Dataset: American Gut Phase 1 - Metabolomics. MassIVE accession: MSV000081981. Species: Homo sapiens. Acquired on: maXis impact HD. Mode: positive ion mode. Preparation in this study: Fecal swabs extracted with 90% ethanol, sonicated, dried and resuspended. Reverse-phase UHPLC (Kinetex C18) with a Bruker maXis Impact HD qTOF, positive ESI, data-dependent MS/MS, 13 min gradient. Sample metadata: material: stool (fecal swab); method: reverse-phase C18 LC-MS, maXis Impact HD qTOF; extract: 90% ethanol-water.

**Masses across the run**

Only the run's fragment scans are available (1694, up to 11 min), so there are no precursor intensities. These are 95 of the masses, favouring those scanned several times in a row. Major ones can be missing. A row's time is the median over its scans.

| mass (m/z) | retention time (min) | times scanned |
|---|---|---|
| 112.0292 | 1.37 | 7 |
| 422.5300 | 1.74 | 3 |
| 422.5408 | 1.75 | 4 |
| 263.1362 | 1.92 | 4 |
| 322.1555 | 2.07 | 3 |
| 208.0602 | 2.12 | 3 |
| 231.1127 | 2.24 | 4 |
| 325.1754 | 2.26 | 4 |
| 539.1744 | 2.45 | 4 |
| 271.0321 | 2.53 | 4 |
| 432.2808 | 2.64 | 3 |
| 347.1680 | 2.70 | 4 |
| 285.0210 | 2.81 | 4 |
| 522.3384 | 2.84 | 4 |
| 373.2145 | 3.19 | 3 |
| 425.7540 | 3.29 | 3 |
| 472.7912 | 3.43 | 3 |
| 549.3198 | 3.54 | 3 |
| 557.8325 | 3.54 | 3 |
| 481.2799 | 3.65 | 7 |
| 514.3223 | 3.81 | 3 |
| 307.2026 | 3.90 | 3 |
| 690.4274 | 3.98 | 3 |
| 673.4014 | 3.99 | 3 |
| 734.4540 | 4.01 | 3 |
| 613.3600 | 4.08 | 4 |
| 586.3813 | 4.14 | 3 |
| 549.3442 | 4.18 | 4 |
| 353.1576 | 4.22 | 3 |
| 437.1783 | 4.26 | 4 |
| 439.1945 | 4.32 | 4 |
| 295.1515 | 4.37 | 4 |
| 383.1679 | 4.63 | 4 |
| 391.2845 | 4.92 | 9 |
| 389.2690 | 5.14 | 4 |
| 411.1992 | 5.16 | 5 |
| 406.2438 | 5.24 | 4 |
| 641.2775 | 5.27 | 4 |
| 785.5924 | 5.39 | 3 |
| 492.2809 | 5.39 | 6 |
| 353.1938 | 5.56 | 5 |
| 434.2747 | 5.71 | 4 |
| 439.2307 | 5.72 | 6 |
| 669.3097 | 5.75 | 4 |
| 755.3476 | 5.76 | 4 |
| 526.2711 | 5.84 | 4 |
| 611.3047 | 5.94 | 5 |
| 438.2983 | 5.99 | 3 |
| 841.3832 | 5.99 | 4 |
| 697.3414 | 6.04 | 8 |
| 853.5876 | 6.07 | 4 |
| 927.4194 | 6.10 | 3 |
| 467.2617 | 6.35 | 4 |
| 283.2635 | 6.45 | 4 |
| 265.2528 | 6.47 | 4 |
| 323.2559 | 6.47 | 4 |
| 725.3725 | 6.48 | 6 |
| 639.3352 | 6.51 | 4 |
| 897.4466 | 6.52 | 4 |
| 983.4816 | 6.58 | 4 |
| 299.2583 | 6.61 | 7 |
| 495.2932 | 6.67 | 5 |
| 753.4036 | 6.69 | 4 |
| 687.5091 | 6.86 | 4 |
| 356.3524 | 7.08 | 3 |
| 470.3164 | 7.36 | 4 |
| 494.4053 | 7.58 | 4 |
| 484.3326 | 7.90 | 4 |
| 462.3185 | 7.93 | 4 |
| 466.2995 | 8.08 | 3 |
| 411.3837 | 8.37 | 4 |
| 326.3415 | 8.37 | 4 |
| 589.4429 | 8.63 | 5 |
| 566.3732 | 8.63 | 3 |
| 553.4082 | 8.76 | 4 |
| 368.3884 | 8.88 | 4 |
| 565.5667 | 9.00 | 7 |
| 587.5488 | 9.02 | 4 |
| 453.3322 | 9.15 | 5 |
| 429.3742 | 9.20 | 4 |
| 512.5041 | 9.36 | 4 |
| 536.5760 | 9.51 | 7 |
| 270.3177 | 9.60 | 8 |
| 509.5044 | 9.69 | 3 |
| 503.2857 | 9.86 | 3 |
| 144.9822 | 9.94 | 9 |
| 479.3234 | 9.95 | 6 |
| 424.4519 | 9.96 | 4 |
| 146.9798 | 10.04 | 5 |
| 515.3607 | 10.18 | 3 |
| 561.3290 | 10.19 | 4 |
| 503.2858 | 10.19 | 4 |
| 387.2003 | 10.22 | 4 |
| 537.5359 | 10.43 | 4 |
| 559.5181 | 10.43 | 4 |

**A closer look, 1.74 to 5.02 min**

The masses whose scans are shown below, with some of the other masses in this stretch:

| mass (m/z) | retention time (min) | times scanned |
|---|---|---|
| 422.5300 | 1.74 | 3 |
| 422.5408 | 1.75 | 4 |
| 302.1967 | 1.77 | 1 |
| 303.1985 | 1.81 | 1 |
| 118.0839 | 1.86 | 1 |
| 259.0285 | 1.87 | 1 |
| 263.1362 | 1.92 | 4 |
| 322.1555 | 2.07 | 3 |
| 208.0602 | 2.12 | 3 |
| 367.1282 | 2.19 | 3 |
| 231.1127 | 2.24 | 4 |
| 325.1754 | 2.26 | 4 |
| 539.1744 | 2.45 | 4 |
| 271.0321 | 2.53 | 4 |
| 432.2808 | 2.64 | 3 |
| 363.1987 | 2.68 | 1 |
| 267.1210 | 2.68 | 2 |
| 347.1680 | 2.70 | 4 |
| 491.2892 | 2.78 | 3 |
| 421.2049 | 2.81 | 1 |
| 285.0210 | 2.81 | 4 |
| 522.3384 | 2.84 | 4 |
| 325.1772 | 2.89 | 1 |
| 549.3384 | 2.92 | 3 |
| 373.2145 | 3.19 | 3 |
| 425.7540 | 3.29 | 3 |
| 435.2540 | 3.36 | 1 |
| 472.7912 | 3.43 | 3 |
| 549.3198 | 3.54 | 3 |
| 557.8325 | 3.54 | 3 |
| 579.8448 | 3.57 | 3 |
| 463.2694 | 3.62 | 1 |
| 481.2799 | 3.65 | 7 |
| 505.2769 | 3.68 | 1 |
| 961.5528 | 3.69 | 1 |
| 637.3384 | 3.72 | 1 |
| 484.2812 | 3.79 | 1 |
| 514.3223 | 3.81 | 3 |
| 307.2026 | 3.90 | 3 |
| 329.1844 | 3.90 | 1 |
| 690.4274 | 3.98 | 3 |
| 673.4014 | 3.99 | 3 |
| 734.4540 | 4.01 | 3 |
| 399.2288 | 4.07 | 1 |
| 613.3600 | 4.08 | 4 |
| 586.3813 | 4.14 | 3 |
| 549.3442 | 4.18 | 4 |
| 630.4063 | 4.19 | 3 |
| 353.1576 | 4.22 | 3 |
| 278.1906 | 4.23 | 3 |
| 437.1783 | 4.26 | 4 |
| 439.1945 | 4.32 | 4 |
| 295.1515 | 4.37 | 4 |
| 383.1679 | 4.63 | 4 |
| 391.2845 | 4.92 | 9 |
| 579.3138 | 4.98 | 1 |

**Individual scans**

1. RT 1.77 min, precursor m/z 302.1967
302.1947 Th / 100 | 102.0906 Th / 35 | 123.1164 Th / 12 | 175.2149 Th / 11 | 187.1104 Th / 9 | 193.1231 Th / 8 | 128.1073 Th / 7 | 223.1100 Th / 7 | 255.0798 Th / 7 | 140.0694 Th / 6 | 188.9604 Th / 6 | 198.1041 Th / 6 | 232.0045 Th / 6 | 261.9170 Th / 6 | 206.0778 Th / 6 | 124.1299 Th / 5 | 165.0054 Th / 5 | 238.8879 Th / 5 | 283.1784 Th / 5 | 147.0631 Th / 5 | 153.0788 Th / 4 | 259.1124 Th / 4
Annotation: Tentatively CC1(C)CC(OC(=O)CCC(=O)O)CC(C)(C)N1CCO (C15H27NO5, [M+H]+). A better scan would help confirm this.
Assigned peaks: m/z 102.0906 C5H12NO+ | m/z 123.1164 C9H15+ | m/z 128.1073 C7H14NO+ | m/z 140.0694 C7H10NO2+ | m/z 153.0788 C8H11NO2+• | m/z 187.1104 C13H15O+ | m/z 193.1231 C12H17O2+ | m/z 198.1041 C14H14O+• | m/z 283.1784 C15H25NO4+• | m/z 302.1947 precursor
Possible structures for C15H27NO5 [M+H]+ (probability): 0.51 CC1(C)CC(OC(=O)CCC(=O)O)CC(C)(C)N1CCO | 0.04 CC1(C)CC(O)CC(C)(C)N1CCOC(=O)CCC(=O)O | 0.03 CCON1C(C)(C)CC(OC(=O)CCC(=O)O)CC1(C)C | 0.03 CC(O)N1C(C)(C)CC(OC(=O)CCC(=O)O)CC1(C)C | 0.39 none of these

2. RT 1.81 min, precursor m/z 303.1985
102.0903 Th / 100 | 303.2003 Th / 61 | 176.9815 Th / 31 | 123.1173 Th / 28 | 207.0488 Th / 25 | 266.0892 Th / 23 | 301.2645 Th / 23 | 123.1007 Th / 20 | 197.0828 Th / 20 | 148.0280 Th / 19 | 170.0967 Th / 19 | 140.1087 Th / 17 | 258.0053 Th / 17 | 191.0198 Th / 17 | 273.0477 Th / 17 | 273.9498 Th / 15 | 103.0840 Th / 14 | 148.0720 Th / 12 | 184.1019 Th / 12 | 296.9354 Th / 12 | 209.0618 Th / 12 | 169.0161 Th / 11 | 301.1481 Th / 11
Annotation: Fragments with one fitting formula: 123.1173 C9H15+.

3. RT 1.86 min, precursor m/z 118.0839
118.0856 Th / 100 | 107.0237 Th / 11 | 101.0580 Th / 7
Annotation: Ion formula probably C5H12NO2+.

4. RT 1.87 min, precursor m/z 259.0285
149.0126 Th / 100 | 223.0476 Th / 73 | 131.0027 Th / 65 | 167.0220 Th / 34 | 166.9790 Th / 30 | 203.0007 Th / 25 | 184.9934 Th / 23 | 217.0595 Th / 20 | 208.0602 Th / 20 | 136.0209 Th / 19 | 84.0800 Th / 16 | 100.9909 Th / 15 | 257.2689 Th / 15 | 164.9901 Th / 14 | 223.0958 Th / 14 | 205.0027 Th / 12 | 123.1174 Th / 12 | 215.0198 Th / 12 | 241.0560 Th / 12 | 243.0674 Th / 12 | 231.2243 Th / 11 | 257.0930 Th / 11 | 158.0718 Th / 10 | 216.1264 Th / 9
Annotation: Unassigned.

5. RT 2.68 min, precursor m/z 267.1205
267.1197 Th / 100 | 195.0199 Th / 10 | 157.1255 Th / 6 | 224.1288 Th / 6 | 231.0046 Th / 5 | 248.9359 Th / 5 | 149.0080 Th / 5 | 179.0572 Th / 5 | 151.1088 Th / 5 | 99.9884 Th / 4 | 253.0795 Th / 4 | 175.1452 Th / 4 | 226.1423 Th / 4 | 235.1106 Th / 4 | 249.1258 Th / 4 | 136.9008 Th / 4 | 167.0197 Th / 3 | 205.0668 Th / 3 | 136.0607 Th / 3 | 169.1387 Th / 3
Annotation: The ion is C12H20NaO5+. Another ion of the same compound would help confirm this.

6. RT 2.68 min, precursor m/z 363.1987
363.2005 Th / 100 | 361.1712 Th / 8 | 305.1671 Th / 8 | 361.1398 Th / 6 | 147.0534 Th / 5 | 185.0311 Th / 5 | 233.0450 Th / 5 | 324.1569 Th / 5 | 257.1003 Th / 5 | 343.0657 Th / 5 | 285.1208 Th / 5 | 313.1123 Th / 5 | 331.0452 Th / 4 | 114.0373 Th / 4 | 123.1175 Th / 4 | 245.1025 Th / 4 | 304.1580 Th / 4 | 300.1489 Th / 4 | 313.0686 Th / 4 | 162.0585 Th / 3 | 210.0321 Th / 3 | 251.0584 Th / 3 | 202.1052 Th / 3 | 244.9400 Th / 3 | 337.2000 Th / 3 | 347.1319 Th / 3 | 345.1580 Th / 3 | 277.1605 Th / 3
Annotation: Ion formula probably C15H32NaO8+. Another ion of the same compound would help confirm this.

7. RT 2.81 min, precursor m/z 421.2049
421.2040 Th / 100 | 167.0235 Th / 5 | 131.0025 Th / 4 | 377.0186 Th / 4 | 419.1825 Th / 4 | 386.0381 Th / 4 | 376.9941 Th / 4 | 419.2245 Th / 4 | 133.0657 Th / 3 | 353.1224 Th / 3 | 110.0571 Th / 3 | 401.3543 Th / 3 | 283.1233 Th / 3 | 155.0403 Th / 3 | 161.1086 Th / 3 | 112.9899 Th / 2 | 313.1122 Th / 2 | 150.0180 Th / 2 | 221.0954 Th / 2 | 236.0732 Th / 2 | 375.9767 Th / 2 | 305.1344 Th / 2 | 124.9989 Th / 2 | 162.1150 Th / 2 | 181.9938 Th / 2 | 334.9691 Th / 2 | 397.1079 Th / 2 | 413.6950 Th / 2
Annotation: Ion formula probably C17H34NaO10+. Another ion of the same compound would help confirm this.

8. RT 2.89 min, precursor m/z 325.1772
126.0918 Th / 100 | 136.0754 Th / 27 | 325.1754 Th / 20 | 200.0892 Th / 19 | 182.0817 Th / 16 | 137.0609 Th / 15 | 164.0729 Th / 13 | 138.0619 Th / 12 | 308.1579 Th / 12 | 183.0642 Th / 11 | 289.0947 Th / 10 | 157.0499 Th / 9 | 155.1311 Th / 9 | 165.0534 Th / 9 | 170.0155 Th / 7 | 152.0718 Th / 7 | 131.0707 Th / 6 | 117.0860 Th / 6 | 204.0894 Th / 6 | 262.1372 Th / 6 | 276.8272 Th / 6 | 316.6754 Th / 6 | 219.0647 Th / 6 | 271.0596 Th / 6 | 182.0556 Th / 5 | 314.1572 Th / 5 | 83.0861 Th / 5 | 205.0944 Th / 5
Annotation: Ion C16H25N2O5+, likely [M+H]+ of C16H24N2O5; structure open. A better scan would help confirm this.
Assigned peaks: m/z 83.0861 C6H11+ | m/z 126.0918 C7H12NO+ | m/z 131.0707 C6H11O3+ | m/z 136.0754 C8H10NO+ | m/z 157.0499 C7H9O4+ | m/z 165.0534 C9H9O3+ | m/z 182.0817 C9H12NO3+ | m/z 183.0642 C9H11O4+ | m/z 325.1754 precursor

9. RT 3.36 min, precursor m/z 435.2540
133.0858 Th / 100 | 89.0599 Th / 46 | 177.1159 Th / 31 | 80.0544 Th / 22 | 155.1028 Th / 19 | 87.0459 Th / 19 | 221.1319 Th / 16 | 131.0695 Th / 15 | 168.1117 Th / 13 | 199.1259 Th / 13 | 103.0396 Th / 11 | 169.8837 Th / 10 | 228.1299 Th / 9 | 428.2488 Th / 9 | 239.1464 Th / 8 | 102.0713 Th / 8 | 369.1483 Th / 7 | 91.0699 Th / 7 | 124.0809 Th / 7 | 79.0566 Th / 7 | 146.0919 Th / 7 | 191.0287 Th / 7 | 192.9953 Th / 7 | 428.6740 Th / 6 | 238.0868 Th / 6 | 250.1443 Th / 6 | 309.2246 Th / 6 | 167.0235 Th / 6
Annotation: Fragments with one fitting formula: 146.0919 C5H12N3O2+, 103.0396 C4H7O3+, 89.0599 C4H9O2+. Commonly read as 89.0599 (polyethylene glycol unit), though other structures fit.

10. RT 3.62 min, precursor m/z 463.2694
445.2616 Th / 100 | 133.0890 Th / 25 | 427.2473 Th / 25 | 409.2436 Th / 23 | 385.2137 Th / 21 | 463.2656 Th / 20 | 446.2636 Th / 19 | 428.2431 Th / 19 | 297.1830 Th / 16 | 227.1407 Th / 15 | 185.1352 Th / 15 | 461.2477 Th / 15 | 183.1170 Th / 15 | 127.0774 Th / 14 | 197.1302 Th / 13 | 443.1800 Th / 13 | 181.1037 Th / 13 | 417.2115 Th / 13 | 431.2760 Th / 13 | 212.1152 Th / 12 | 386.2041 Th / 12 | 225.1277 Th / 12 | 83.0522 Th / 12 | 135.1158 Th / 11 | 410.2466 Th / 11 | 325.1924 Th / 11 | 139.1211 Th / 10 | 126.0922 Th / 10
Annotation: The ion is C26H39O7+.

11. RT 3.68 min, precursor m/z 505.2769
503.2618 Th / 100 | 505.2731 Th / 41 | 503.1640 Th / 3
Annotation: Ion formula probably C26H42NaO8+.

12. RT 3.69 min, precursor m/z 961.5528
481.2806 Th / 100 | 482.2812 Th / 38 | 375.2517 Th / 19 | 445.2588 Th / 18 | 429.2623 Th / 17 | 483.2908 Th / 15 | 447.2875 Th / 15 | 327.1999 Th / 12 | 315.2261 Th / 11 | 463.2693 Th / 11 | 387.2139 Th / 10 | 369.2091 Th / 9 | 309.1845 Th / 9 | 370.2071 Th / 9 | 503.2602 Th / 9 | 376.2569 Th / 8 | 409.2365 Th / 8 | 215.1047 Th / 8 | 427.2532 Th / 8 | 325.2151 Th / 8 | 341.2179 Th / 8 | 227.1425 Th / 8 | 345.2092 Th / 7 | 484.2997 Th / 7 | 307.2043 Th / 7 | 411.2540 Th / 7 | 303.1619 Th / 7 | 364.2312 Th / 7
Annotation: Ion formula probably C52H81O16+.
Assigned peaks: m/z 227.1425 C16H19O+ | m/z 307.2043 C22H27O+ | m/z 309.1845 C21H25O2+ | m/z 325.2151 C22H29O2+ | m/z 327.1999 C14H31O8+ | m/z 341.2179 C15H33O8+ | m/z 369.2091 C16H33O9+ | m/z 375.2517 C23H35O4+ | m/z 387.2139 C23H31O5+ | m/z 409.2365 C26H33O4+ | m/z 411.2540 C26H35O4+ | m/z 427.2532 C19H39O10+ | m/z 429.2623 C26H37O5+ | m/z 445.2588 C26H37O6+ | m/z 447.2875 C30H39O3+ | m/z 463.2693 C26H39O7+ | m/z 481.2806 C26H41O8+ | m/z 483.2908 C33H39O3+

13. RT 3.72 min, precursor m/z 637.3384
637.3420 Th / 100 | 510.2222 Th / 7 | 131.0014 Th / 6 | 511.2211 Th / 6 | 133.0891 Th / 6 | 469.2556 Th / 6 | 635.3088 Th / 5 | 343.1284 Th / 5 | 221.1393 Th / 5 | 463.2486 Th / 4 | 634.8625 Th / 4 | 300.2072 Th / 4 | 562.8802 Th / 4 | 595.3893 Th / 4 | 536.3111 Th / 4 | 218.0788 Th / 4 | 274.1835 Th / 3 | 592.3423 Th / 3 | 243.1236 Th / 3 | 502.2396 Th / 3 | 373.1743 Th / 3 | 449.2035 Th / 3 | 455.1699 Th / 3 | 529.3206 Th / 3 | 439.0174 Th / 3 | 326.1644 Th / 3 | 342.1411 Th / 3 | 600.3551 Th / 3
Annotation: Ion formula probably C28H54NaO14+. Another ion of the same compound would help confirm this.

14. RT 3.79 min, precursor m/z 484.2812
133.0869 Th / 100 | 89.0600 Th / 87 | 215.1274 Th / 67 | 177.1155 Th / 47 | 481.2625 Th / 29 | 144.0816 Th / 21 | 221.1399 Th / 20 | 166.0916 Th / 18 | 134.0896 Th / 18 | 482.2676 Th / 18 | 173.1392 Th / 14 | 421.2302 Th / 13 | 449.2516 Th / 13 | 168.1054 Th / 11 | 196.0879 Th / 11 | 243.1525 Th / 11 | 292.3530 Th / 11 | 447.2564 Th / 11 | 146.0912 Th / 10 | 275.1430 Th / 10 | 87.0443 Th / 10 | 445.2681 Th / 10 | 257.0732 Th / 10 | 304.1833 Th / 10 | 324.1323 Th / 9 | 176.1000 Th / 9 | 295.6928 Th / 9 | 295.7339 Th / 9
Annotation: Fragments with one fitting formula: 146.0912 C5H12N3O2+, 89.0600 C4H9O2+, 87.0443 C4H7O2+. Commonly read as 89.0600 (polyethylene glycol unit), though other structures fit.

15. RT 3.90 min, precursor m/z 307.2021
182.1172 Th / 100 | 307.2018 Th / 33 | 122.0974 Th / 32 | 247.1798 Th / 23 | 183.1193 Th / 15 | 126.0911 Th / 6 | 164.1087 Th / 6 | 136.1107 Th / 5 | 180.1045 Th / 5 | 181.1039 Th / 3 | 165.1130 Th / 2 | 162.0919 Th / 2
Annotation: Ion C17H27N2O3+, likely [M+H]+ of C17H26N2O3; structure open. A better scan would help confirm this.
Assigned peaks: m/z 126.0911 C7H12NO+ | m/z 182.1172 C10H16NO2+ | m/z 247.1798 C15H23N2O+ (C2H4O2 lost) | m/z 307.2018 precursor

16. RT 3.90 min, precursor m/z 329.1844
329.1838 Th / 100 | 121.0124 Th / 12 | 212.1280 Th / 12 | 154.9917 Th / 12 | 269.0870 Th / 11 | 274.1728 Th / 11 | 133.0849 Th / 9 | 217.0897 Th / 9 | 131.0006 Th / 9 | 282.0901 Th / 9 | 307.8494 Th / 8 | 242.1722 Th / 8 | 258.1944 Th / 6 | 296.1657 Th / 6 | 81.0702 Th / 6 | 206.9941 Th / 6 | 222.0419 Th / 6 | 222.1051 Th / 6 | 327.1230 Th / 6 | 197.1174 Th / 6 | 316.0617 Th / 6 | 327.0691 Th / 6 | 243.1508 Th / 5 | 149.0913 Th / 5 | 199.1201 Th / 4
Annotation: Comes out with scan 15, and together they fit one molecule, C17H26N2O3, as [M+H]+ there and [M+Na]+ here. That would make the ion C17H26N2NaO3+.

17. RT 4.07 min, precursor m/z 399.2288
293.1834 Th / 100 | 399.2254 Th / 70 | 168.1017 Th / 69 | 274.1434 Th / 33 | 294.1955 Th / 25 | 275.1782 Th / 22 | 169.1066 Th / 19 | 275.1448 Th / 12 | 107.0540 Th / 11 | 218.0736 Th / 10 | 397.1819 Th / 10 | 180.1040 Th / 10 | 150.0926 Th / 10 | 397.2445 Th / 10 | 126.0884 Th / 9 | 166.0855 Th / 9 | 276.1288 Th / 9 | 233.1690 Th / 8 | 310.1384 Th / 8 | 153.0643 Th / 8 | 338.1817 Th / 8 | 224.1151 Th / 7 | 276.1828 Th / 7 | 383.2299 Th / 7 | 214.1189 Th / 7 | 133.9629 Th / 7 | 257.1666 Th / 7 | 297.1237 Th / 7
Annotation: Ion formula probably C23H31N2O4+. A better scan would help confirm this.

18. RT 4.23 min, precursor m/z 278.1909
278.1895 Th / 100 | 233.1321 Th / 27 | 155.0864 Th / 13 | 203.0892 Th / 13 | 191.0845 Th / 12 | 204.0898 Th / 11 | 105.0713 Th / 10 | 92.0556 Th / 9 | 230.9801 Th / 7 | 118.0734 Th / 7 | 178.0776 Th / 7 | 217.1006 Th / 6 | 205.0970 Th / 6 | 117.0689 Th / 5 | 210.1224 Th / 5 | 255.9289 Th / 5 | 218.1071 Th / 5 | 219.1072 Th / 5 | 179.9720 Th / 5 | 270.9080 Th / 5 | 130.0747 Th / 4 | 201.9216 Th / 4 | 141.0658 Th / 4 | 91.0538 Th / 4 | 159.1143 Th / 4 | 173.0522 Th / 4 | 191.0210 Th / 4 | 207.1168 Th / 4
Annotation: The ion is C20H24N+.

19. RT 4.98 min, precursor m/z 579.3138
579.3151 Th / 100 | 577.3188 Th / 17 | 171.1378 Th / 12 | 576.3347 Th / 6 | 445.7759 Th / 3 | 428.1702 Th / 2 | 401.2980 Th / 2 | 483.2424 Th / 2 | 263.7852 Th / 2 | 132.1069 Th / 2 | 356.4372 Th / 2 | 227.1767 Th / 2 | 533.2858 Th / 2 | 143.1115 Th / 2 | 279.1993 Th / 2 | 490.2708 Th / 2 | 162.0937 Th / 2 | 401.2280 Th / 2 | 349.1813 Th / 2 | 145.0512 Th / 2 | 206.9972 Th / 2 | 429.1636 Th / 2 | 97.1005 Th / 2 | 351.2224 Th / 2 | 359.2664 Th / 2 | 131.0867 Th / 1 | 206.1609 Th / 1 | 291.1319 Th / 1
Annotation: Ion formula probably C29H48NaO10+.

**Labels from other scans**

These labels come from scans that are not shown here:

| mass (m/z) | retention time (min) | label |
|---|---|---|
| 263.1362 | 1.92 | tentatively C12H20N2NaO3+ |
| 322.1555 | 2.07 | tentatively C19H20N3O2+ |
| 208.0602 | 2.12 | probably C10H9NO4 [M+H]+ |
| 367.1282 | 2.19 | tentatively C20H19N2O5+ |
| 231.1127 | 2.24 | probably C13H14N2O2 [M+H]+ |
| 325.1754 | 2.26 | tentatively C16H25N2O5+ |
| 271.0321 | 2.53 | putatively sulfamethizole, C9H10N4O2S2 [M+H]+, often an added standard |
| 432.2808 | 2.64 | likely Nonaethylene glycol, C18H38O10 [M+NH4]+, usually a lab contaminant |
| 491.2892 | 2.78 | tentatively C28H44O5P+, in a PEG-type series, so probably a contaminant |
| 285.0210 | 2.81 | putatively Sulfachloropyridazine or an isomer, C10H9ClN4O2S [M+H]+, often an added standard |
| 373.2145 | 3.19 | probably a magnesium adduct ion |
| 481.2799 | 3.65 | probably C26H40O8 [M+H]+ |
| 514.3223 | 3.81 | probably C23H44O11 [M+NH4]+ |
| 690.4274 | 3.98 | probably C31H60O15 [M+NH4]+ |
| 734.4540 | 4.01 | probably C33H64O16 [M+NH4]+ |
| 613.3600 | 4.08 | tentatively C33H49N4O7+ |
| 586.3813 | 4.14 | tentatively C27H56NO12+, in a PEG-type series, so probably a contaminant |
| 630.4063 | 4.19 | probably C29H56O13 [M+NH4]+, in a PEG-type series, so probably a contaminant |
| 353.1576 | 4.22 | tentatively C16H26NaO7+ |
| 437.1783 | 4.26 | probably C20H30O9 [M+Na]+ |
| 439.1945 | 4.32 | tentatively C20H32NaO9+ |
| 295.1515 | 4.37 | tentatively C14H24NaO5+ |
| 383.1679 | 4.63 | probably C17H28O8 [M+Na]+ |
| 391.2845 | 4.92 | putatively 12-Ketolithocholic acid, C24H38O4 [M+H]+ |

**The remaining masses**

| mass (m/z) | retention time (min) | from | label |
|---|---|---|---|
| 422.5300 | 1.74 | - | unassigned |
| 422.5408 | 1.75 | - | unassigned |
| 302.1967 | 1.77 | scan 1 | tentatively CC1(C)CC(OC(=O)CCC(=O)O)CC(C)(C)N1CCO, C15H27NO5 [M+H]+, usually a lab contaminant |
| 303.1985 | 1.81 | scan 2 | unassigned |
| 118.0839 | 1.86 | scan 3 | tentatively C5H12NO2+ |
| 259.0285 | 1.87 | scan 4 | unassigned |
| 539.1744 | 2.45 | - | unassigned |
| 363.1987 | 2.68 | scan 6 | tentatively C15H32NaO8+ |
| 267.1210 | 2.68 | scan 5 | probably C12H20NaO5+ |
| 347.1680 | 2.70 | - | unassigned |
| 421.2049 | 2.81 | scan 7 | tentatively C17H34NaO10+ |
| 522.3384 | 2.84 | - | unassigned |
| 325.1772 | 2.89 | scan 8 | probably C16H24N2O5 [M+H]+ |
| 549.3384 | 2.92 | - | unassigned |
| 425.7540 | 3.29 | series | likely a PEG-type polymer or detergent, in a series 44.026 Da apart in neutral mass |
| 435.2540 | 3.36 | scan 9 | unassigned |
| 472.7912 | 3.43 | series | likely a PEG-type polymer or detergent, in a series 44.026 Da apart in neutral mass |
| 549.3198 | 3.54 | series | likely a PEG-type polymer or detergent, in a series 44.026 Da apart in neutral mass |
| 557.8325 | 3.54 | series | likely a PEG-type polymer or detergent, in a series 44.026 Da apart in neutral mass |
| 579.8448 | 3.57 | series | likely a PEG-type polymer or detergent, in a series 44.026 Da apart in neutral mass |
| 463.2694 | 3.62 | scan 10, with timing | probably [M+H-H2O]+ of the molecule that gives 481.2799 (C26H40O8) |
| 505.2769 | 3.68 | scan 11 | tentatively C26H42NaO8+ |
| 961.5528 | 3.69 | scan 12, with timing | probably [2M+H]+ of the molecule that gives 481.2799 (C26H40O8) |
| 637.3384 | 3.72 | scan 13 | tentatively C28H54NaO14+ |
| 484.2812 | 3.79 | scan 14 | unassigned |
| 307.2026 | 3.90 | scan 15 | probably C17H26N2O3 [M+H]+ |
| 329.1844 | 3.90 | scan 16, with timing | probably [M+Na]+ of the molecule that gives 307.2026 (C17H26N2O3) |
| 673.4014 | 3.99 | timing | probably [M+H]+ of the molecule that gives 690.4274 (C31H60O15) |
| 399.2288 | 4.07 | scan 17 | tentatively C23H31N2O4+ |
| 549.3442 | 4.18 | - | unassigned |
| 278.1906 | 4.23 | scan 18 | probably C20H24N+ |
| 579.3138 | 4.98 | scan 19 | tentatively C29H48NaO10+ |

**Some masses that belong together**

- At 3.65 min, 3 masses probably come from one molecule, C26H40O8: 481.2799 [M+H]+, 463.2694 [M+H-H2O]+ and 961.5528 [2M+H]+.
- At 3.90 min, 2 masses probably come from one molecule, C17H26N2O3: 307.2026 [M+H]+ and 329.1844 [M+Na]+.
- At 3.98 min, 2 masses probably come from one molecule, C31H60O15: 690.4274 [M+NH4]+ and 673.4014 [M+H]+.